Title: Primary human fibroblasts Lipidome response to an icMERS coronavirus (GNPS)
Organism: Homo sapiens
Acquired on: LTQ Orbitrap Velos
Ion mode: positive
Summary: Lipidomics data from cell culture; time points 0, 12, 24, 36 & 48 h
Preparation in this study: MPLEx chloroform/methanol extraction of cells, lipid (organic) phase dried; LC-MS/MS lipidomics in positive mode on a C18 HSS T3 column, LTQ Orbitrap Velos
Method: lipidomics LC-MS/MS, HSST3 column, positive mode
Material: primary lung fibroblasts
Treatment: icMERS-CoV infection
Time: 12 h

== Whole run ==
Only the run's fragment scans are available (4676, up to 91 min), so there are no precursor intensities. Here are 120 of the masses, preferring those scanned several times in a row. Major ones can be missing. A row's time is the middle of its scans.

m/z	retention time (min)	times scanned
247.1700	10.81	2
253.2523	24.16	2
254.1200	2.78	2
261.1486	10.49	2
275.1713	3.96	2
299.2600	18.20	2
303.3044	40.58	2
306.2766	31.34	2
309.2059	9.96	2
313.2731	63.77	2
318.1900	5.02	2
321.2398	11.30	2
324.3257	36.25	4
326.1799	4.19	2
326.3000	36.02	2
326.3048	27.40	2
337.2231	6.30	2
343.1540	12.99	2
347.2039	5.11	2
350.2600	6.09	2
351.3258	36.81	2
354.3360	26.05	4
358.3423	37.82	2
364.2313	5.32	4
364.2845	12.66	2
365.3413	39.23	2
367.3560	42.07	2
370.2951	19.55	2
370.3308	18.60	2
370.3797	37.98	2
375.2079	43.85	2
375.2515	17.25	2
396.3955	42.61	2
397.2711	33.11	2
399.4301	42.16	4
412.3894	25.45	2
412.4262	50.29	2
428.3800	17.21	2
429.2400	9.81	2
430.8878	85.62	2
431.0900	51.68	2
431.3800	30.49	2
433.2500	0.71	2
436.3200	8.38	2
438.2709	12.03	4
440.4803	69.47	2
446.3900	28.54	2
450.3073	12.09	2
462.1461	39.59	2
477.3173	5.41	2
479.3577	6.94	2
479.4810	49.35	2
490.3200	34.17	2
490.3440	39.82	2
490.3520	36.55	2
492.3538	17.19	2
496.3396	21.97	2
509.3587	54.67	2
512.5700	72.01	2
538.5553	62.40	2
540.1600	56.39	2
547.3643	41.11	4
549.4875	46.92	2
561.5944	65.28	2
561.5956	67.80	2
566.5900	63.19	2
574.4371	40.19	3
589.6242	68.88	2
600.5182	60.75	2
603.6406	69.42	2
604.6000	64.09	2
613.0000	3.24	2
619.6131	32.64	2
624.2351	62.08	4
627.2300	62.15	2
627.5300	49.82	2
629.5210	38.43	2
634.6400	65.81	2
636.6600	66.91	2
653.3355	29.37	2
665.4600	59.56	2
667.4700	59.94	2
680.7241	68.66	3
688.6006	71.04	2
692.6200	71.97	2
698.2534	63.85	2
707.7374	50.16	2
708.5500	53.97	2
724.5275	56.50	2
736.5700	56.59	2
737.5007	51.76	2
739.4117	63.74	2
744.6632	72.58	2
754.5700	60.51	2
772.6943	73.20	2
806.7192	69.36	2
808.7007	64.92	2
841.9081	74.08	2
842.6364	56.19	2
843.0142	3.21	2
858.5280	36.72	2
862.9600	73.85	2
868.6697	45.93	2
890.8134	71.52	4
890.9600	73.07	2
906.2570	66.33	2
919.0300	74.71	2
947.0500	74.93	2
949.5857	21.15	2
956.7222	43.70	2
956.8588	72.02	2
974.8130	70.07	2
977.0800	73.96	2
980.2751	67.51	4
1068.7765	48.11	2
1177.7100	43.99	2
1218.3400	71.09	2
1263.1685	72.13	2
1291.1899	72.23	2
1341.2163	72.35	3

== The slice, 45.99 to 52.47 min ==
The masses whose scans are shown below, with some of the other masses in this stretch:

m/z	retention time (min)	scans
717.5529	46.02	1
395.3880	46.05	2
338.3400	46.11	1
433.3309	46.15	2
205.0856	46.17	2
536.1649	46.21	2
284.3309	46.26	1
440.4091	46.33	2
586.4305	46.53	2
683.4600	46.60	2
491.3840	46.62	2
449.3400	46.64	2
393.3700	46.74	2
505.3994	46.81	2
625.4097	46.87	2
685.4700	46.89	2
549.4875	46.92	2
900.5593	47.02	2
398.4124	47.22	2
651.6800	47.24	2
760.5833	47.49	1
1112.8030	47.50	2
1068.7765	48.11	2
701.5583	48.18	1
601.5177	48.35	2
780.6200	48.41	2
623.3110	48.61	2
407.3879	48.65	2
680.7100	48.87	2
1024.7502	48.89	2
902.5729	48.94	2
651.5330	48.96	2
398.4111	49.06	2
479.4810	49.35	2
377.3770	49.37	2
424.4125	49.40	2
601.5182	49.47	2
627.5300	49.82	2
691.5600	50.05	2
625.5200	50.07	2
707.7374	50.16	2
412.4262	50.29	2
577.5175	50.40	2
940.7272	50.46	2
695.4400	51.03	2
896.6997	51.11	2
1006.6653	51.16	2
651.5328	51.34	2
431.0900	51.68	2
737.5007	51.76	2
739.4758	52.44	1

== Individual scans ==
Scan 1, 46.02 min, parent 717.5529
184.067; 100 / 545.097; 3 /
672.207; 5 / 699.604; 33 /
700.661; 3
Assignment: Tentative composition C39H78N2O7P+.

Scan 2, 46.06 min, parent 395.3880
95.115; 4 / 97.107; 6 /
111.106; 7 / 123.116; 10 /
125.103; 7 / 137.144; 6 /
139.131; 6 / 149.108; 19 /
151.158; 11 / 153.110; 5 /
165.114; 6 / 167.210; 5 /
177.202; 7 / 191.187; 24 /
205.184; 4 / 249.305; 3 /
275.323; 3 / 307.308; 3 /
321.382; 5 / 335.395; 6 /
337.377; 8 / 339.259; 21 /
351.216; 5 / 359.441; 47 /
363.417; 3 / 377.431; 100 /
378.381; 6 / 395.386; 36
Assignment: Composition C26H51O2+; not identified further. A better scan would help confirm this. Some main peaks are unassigned, so the spectrum may be mixed.

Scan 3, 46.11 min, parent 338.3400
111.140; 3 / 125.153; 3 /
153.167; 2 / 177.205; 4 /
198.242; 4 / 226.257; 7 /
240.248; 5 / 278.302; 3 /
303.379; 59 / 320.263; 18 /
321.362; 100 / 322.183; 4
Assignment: Tentative composition C22H44NO+. A better scan would help confirm this. Some main peaks are unassigned, so the spectrum may be mixed.

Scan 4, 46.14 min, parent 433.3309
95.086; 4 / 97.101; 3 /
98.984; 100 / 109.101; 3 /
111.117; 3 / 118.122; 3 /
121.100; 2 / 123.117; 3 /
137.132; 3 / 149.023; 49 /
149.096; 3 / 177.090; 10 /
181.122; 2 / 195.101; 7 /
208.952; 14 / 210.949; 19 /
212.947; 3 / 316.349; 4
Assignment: Tentative composition C27H45O4+. Some main peaks are unassigned, so the spectrum may be mixed.

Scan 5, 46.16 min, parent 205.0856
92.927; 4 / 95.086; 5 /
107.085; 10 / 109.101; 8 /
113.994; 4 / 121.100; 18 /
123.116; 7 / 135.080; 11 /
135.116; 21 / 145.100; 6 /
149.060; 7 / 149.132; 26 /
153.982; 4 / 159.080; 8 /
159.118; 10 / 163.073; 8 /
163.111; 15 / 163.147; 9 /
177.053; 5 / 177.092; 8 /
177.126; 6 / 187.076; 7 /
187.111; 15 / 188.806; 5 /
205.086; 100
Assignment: Composition C12H13O3+; not identified further.

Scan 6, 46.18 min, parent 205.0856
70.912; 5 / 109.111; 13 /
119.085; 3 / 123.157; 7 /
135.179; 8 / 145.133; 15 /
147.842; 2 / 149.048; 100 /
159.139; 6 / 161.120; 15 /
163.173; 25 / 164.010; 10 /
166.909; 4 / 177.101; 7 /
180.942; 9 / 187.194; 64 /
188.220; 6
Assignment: Composition C12H13O3+; not identified further. A better scan would help confirm this. Some main peaks are unassigned, so the spectrum may be mixed.

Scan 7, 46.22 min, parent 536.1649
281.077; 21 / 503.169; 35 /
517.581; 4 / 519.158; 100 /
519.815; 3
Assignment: Reads as siloxane background ion. A better scan would help confirm this.

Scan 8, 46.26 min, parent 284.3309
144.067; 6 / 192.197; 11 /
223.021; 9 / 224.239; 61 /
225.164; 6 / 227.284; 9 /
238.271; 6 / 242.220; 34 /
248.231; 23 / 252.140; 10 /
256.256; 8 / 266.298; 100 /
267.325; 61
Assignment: Composition C19H42N+; not identified further.

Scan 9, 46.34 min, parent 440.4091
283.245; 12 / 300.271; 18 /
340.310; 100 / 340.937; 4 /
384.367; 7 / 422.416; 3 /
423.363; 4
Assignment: Composition C27H54NO3+; not identified further. A better scan would help confirm this.
Assigned peaks: 340.310 C25H40+•

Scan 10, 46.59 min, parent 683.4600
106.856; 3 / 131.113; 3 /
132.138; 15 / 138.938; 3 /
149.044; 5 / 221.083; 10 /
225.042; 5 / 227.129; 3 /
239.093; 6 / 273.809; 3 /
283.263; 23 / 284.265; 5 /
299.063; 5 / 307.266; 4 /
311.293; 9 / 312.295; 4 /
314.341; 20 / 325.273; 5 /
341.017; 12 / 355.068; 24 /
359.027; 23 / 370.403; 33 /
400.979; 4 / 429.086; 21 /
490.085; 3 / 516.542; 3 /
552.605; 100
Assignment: Composition C40H63N2O7+; not identified further. This ion alone may not settle the call.

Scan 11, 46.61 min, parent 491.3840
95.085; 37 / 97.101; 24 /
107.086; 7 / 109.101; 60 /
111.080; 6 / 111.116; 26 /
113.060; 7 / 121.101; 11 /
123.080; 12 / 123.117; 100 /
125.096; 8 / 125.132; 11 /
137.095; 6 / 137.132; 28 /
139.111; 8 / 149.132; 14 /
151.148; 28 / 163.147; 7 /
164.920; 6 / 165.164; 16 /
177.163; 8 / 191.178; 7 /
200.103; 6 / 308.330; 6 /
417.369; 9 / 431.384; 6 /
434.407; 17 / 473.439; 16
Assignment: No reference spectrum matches. Ranked ion formulas (unconfirmed): C29H51N2O4+ 0.58; C34H51O2+ 0.09. The first would be C29H50N2O4 as [M+H]+. Assuming C29H51N2O4+: fragments: 308.330 C21H42N+, 177.163 C13H21+, 165.164 C12H21+, 163.147 C12H19+, 151.148 C11H19+, 149.132 C11H17+, 139.111 C9H15O+, 137.132 C10H17+, 137.095 C9H13O+, 125.132 C9H17+, 125.096 C8H13O+, 123.117 C9H15+, 123.080 C8H11O+, 121.101 C9H13+, 113.060 C6H9O2+, 111.116 C8H15+, 111.080 C7H11O+, 109.101 C8H13+, 107.086 C8H11+, 97.101 C7H13+, 95.085 C7H11+.

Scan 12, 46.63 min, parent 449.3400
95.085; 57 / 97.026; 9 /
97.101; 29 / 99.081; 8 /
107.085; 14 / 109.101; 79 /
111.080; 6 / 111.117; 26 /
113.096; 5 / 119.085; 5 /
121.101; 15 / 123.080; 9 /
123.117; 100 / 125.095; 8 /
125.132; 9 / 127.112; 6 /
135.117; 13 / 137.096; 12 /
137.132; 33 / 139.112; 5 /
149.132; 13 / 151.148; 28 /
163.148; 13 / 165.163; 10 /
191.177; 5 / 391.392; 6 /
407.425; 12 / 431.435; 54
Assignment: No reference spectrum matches. Ranked ion formulas (unconfirmed): C31H45O2+ 0.55. Assuming C31H45O2+: assigned product ions: 165.163 C12H21+, 163.148 C12H19+, 151.148 C11H19+, 149.132 C11H17+, 139.112 C9H15O+, 137.132 C10H17+, 137.096 C9H13O+, 135.117 C10H15+, 127.112 C8H15O+, 125.132 C9H17+, 125.095 C8H13O+, 123.117 C9H15+, 123.080 C8H11O+, 121.101 C9H13+, 119.085 C9H11+, 113.096 C7H13O+, 111.117 C8H15+, 111.080 C7H11O+, 109.101 C8H13+, 107.085 C8H11+, 99.081 C6H11O+, 97.101 C7H13+, 95.085 C7H11+.

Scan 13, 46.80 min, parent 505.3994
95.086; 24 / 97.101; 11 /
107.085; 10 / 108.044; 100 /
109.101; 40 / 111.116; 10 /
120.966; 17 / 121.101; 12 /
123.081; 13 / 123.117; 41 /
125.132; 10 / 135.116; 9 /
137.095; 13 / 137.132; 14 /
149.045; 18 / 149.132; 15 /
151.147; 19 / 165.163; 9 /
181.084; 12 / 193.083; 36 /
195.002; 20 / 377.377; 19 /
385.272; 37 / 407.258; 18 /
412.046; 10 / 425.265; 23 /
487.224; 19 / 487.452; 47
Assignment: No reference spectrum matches. No formula scored well. Low-mass fragments fit 149.132 C11H17+, 137.132 C10H17+, 135.116 C10H15+, 125.132 C9H17+, 123.117 C9H15+, 121.101 C9H13+, 111.116 C8H15+, 109.101 C8H13+, 107.085 C8H11+, 97.101 C7H13+, 95.086 C7H11+.

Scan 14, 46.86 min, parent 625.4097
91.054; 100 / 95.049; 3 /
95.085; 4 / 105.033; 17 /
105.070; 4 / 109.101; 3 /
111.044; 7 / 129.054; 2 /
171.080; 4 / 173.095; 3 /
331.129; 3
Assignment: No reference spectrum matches. Ranked ion formulas (unconfirmed): C38H57O7+ 0.28. Low-mass fragments fit 91.054 C7H7+.

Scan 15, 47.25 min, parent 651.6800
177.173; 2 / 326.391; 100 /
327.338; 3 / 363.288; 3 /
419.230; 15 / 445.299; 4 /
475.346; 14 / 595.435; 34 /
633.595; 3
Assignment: Tentative composition C42H87N2O2+. A better scan would help confirm this. Some main peaks are unassigned, so the spectrum may be mixed.

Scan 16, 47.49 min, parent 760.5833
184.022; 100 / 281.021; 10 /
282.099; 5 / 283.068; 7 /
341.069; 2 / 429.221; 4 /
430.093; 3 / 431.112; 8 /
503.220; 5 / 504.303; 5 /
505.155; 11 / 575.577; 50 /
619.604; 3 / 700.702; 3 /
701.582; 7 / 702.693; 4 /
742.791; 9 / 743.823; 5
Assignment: Tentative composition C42H83NO8P+.

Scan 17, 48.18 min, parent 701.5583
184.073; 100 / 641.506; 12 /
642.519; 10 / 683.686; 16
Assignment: SM 34:2;O2, C39H77N2O6P, [M+H]+; sphingomyelin by its class-specific fragments. Only the total of carbons and double bonds is known.
Assigned peaks: 184.073 C5H15NO4P+; 642.519 C37H73NO5P+ (C2H5NO lost)

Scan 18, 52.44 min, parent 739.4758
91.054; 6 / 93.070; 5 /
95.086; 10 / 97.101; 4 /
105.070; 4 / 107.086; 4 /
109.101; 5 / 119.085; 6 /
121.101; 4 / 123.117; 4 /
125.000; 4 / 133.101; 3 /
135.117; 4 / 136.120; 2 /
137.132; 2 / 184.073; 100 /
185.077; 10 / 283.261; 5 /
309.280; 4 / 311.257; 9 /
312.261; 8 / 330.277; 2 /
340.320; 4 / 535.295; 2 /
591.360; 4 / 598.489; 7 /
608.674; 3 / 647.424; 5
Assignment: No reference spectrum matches. No formula scored well. Low-mass fragments fit 119.085 C9H11+, 109.101 C8H13+, 95.086 C7H11+, 93.070 C7H9+, 91.054 C7H7+.

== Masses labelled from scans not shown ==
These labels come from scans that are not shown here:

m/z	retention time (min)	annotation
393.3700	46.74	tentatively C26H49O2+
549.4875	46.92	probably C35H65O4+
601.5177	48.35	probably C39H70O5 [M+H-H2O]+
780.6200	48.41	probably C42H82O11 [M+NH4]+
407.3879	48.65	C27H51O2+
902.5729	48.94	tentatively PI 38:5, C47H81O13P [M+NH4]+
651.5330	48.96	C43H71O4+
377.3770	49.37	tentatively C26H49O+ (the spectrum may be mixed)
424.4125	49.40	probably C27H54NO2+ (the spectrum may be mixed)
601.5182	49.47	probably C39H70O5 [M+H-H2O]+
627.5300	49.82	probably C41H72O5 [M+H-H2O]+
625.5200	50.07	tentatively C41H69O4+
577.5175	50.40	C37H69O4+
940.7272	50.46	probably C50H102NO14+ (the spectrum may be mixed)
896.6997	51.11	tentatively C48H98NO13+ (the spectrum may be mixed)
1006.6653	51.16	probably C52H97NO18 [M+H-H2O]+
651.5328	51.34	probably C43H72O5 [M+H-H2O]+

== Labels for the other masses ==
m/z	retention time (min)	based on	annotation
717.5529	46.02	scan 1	tentatively C39H78N2O7P+
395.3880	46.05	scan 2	probably C26H51O2+ (the spectrum may be mixed)
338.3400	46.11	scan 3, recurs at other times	tentatively C22H44NO+ (the spectrum may be mixed) (perhaps background, or a peak's tail)
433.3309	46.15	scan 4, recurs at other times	tentatively C27H45O4+ (the spectrum may be mixed) (perhaps background, or a peak's tail)
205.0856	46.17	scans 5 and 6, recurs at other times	probably C12H13O3+ (perhaps background, or a peak's tail)
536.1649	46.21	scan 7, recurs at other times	probably a siloxane background ion (perhaps background, or a peak's tail)
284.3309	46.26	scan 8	probably C19H42N+
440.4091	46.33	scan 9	probably C27H54NO3+
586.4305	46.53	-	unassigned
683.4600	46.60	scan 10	probably C40H63N2O7+
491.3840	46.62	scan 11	unassigned
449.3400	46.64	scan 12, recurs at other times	unassigned (perhaps background, or a peak's tail)
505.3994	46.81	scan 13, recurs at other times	unassigned (perhaps background, or a peak's tail)
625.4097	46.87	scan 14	unassigned
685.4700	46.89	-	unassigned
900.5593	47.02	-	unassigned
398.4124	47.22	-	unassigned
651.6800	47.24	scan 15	tentatively C42H87N2O2+ (the spectrum may be mixed)
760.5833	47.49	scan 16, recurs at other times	tentatively C42H83NO8P+ (perhaps background, or a peak's tail)
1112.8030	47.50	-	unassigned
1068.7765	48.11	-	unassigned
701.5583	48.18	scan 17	SM 34:2;O2, C39H77N2O6P [M+H]+
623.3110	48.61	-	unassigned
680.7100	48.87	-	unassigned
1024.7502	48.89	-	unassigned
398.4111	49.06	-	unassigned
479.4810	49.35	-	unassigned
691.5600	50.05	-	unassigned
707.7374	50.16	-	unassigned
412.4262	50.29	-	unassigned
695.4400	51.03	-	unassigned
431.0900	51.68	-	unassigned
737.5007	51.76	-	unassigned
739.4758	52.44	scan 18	unassigned